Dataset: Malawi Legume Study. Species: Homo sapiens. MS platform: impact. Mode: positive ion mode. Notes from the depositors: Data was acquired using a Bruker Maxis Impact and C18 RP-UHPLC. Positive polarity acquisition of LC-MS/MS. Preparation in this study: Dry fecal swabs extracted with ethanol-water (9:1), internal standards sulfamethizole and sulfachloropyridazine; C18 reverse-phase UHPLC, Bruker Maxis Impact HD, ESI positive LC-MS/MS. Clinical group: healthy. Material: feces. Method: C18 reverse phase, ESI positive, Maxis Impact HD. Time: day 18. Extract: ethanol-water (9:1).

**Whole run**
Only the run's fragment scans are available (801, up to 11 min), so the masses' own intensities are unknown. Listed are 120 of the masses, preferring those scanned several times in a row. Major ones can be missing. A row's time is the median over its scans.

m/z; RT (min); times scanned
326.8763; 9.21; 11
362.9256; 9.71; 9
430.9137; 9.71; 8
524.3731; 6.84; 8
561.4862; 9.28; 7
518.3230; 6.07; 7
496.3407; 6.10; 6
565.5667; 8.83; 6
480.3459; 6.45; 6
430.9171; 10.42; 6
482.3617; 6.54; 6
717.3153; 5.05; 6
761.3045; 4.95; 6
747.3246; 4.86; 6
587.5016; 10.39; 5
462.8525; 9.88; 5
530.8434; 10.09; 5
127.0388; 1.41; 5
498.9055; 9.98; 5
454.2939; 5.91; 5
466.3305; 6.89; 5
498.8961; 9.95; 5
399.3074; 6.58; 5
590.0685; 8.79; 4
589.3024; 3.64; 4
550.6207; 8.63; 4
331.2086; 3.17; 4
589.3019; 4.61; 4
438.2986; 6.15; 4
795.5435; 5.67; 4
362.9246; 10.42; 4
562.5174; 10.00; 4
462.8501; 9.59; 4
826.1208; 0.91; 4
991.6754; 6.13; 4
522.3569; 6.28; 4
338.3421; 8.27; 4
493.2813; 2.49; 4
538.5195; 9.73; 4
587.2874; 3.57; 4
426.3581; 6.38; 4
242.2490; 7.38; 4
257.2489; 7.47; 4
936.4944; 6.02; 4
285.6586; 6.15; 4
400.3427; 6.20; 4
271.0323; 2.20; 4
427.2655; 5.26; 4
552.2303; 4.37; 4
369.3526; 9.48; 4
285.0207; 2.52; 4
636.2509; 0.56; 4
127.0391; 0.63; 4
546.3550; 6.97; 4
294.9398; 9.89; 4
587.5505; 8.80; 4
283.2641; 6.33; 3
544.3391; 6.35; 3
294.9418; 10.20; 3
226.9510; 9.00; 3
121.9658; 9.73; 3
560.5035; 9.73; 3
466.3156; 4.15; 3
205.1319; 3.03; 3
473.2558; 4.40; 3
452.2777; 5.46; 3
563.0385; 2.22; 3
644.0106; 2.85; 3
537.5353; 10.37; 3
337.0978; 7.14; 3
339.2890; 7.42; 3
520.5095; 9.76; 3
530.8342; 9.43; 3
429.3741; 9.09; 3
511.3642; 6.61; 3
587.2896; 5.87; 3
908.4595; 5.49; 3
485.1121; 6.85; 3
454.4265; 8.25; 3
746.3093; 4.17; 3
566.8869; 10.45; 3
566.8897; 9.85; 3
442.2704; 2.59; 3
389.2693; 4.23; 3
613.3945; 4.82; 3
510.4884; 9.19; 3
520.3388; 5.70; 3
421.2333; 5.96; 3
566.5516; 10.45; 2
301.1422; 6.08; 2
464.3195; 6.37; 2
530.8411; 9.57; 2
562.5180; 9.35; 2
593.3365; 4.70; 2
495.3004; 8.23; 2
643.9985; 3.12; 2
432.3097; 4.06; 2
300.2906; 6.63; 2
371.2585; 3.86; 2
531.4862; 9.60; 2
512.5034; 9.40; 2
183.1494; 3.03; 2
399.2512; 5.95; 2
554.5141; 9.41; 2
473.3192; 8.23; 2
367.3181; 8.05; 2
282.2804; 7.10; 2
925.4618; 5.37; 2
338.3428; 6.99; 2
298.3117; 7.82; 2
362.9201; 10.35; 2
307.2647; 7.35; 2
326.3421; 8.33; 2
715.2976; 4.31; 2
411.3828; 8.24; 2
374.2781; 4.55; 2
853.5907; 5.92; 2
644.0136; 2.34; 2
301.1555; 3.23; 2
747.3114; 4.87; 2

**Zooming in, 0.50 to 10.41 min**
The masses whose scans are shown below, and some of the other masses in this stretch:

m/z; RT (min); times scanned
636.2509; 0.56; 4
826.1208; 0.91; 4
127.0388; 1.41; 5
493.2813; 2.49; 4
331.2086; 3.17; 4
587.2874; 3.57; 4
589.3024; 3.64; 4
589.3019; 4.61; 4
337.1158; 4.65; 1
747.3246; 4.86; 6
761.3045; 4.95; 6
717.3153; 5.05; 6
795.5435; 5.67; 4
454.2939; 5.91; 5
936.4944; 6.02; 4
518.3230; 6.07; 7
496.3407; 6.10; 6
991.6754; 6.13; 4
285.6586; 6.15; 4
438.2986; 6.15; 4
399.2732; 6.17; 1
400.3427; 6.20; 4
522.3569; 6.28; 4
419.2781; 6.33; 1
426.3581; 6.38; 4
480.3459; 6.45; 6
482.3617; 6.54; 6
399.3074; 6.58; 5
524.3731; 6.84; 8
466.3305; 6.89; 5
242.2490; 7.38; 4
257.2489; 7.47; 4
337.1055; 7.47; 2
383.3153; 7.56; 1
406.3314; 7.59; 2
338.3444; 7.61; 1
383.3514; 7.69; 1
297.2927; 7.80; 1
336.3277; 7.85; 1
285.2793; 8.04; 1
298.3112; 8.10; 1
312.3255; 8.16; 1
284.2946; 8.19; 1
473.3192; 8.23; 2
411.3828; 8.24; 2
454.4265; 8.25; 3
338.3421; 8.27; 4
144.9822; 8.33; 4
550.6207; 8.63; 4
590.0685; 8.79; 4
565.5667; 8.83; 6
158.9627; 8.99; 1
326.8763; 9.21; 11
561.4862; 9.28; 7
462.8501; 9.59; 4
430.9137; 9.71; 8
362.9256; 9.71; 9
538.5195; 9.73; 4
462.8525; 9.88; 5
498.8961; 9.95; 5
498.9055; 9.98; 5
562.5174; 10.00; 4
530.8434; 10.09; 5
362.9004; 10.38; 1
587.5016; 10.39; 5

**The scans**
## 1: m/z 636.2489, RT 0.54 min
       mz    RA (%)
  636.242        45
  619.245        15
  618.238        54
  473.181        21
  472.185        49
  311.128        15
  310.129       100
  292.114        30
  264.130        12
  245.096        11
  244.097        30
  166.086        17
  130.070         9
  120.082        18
Ion C27H42NO16+, likely [M+H]+ of C27H41NO16; structure open. Class: Organooxygen compounds. This scan alone may not settle the call.
Fragment ions:
m/z 120.082 C8H10N+
m/z 166.086 C9H12NO2+
m/z 244.097 C14H14NO3+
m/z 245.096 C18H13O+
m/z 292.114 C22H14N+
m/z 310.129 C15H20NO6+
m/z 311.128 C19H19O4+
m/z 472.185 C21H30NO11+
m/z 473.181 C25H29O9+
m/z 618.238 C27H40NO15+ (loss of H2O)

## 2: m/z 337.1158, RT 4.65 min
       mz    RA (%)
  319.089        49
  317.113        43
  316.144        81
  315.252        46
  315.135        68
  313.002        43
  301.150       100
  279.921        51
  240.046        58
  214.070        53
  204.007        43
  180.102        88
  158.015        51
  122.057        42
Ion formula probably C17H18N2NaO4+. This ion alone may not settle the call.

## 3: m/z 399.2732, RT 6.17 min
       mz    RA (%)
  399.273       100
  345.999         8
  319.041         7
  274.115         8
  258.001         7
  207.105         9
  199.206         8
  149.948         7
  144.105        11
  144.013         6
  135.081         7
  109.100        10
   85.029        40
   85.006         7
Fragments with one fitting formula: 135.081 C9H11O+, 85.029 C4H5O2+.

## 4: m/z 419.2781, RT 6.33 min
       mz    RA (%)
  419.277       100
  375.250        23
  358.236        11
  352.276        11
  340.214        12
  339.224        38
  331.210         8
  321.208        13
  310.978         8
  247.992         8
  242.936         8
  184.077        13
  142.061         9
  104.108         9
Fragments with one fitting formula: 104.108 C5H14NO+. Commonly read as 104.108 (choline), though other structures fit.

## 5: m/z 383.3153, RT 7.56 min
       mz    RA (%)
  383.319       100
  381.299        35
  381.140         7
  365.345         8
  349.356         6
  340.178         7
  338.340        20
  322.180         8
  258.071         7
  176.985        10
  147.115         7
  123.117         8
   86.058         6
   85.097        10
Ion formula probably C23H43O4+. This ion alone may not settle the call.

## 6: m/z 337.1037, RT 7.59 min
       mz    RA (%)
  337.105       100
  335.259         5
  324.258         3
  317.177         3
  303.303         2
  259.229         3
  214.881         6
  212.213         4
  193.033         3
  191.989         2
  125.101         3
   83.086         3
Ion formula probably C18H18NaO5+. This ion alone may not settle the call.

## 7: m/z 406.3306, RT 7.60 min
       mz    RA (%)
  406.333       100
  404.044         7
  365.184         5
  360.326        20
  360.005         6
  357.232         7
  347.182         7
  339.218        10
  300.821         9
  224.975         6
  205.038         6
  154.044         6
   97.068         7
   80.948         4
Ion formula probably C25H44NO3+. This scan alone may not settle the call.

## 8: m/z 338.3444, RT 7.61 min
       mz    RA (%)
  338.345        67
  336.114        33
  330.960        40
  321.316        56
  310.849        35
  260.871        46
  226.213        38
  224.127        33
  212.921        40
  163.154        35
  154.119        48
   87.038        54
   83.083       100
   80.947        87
Ion formula probably C22H44NO+. This scan alone may not settle the call.

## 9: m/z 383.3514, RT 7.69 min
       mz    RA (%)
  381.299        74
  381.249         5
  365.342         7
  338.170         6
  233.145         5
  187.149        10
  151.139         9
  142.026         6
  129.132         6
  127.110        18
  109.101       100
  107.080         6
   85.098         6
Composition C24H47O3+; not identified further. This scan alone may not settle the call.
Fragment ions:
m/z 109.101 C8H13+
m/z 187.149 C14H19+
m/z 365.342 C24H45O2+ (loss of H2O)

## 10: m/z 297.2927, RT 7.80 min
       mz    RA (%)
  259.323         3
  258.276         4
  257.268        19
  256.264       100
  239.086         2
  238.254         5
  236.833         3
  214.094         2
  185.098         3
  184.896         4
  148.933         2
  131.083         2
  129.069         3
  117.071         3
Ion formula probably C18H37N2O+. This scan alone may not settle the call.
Fragment ions:
m/z 238.254 C16H32N+ (loss of C2H5NO)
m/z 256.264 C16H34NO+ (loss of C2H3N)

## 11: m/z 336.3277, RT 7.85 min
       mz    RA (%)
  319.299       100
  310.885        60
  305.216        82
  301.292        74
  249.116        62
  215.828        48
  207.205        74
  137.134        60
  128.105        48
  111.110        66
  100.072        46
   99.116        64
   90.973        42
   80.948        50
Ion formula probably C22H42NO+. Much of the strong signal is not assigned to this ion.

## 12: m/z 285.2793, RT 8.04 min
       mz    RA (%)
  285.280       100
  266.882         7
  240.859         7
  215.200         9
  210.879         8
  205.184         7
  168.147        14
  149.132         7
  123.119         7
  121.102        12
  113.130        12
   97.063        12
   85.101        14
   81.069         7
Ion formula probably C18H37O2+.

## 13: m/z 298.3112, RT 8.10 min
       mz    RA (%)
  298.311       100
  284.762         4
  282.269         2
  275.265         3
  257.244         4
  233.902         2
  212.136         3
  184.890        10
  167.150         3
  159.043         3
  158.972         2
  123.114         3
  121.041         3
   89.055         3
Ion formula probably C19H40NO+.

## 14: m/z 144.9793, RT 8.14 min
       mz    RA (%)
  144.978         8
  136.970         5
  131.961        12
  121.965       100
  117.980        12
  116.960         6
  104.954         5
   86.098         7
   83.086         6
Likely inorganic or metal-containing ion.

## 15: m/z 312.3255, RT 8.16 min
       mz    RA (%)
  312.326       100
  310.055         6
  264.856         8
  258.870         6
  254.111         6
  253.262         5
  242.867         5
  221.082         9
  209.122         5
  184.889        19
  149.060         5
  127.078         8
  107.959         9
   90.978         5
Ion formula probably C20H42NO+. This scan alone may not settle the call.

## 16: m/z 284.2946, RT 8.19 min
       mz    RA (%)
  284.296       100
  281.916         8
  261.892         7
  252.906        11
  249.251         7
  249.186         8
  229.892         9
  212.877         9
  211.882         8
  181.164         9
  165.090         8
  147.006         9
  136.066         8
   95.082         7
Ion formula probably C18H38NO+.

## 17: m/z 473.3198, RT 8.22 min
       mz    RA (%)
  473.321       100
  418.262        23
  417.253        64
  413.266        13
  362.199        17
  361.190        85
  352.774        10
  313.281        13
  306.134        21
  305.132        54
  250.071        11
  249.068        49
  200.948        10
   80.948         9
Ion C29H46O3P+, likely [M+H]+ of C29H45O3P; structure open. Class: Benzene and substituted derivatives.
Possible structures for C29H45O3P [M+H]+ (probability):
CC(C)(C)c1ccc(OP(C)(=O)Oc2ccc(C(C)(C)C)cc2C(C)(C)C)c(C(C)(C)C)c1 25%
bis(2,4-ditert-butylphenyl) methyl phosphite, COP(Oc1ccc(C(C)(C)C)cc1C(C)(C)C)Oc1ccc(C(C)(C)C)cc1C(C)(C)C 14%
Cc1cc(C(C)(C)C)c(OP(O)Oc2ccc(C(C)(C)C)cc2C(C)(C)C)c(C(C)(C)C)c1 11%
not listed 50%
Fragment ions:
m/z 249.068 C13H14O3P+
m/z 305.132 C17H22O3P+
m/z 361.190 C21H30O3P+
m/z 417.253 C25H38O3P+ (loss of C4H8)
m/z 473.321 precursor

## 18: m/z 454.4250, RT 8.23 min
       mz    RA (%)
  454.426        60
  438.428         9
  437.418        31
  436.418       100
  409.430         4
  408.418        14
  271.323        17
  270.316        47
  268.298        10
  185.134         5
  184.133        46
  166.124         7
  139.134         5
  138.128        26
[M+H]+ of C28H55NO3; a weak lead is 10-(octadecylamino)-10-oxodecanoic acid, CCCCCCCCCCCCCCCCCCNC(=O)CCCCCCCCC(=O)O or something close to it. Class: Fatty Acyls.
Fragment ions:
m/z 138.128 C9H16N+
m/z 184.133 C10H18NO2+
m/z 268.298 C18H38N+
m/z 270.316 C18H40N+
m/z 408.418 C27H54NO+ (loss of CH2O2)
m/z 436.418 C28H54NO2+ (loss of H2O)
m/z 454.426 precursor

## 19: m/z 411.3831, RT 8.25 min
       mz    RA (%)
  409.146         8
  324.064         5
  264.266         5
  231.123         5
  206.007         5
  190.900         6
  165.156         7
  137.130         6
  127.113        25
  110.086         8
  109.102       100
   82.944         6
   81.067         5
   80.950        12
Ion C26H51O3+, likely [M+H]+ of C26H50O3; structure open. Class: Fatty Acyls.
Fragment ions:
m/z 109.102 C8H13+

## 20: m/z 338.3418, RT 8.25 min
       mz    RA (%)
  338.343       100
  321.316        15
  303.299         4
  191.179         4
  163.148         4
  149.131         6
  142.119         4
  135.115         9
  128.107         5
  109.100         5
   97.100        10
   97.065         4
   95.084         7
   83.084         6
Ion C22H44NO+, likely [M+H]+ of C22H43NO; structure open.

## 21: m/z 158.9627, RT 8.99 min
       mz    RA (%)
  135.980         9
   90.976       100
Likely salt cluster ion.

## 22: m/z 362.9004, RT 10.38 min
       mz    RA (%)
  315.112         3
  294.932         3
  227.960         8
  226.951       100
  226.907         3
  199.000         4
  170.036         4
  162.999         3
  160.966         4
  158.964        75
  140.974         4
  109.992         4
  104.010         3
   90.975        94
Likely inorganic or metal-containing ion.

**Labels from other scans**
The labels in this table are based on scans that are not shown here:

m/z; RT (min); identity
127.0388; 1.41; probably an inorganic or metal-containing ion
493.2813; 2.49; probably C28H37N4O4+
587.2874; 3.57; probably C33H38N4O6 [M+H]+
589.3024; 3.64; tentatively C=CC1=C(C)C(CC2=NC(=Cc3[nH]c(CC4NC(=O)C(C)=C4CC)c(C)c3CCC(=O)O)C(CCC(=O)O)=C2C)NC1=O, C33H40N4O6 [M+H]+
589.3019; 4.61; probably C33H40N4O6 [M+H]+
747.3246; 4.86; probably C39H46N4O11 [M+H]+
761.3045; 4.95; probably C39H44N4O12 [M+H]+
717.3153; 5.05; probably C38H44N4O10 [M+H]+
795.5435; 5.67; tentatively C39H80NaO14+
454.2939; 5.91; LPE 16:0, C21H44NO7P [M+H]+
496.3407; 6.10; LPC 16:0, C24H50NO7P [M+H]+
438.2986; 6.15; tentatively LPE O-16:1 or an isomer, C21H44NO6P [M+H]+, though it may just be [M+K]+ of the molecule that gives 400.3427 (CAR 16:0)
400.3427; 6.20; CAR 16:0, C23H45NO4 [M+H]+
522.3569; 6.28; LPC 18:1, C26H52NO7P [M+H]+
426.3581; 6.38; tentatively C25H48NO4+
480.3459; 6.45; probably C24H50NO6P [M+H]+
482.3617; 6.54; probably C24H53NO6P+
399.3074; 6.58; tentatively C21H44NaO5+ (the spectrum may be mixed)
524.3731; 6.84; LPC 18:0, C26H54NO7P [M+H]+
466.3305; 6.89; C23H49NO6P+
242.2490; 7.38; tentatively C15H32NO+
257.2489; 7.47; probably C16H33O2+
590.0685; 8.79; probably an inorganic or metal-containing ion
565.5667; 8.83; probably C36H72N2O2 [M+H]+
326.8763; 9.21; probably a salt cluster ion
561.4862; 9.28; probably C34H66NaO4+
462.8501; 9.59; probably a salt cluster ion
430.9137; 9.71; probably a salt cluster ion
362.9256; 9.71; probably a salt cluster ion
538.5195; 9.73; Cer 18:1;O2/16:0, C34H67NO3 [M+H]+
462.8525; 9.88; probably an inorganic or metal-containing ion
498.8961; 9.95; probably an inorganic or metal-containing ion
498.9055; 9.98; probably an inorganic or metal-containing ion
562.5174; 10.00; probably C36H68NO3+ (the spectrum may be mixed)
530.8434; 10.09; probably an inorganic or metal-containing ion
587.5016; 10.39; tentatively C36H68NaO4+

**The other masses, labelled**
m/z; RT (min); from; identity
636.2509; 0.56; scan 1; probably C27H41NO16 [M+H]+
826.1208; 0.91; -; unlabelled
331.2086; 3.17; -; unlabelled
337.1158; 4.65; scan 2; tentatively C17H18N2NaO4+
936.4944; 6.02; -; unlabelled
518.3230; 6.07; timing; probably [M+Na]+ of the molecule that gives 496.3407 (LPC 16:0)
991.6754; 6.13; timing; probably [2M+H]+ of the molecule that gives 496.3407 (LPC 16:0)
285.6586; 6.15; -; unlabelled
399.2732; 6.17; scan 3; unlabelled
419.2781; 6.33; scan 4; unlabelled
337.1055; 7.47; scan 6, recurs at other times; tentatively C18H18NaO5+ (perhaps background, or a peak's tail)
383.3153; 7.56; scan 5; tentatively C23H43O4+
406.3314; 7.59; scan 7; tentatively C25H44NO3+
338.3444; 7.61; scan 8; tentatively C22H44NO+
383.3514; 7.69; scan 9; probably C24H47O3+
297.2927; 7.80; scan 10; tentatively C18H37N2O+
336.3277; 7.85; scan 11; tentatively C22H42NO+ (the spectrum may be mixed)
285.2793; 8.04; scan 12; tentatively C18H37O2+
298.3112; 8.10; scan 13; tentatively C19H40NO+
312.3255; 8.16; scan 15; tentatively C20H42NO+
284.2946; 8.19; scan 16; tentatively C18H38NO+
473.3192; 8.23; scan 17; probably C29H45O3P [M+H]+
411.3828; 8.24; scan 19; probably C26H50O3 [M+H]+
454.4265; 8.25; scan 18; tentatively 10-(octadecylamino)-10-oxodecanoic acid or an isomer, C28H55NO3 [M+H]+, usually a lab contaminant
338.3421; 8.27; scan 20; probably C22H43NO [M+H]+
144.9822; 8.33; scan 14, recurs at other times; probably an inorganic or metal-containing ion (perhaps background, or a peak's tail)
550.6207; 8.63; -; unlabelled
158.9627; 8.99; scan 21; probably a salt cluster ion
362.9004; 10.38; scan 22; probably an inorganic or metal-containing ion

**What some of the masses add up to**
- At 6.10 min, 3 masses probably come from one molecule, LPC 16:0 (C24H50NO7P): 496.3407 [M+H]+, 518.3230 [M+Na]+ and 991.6754 [2M+H]+.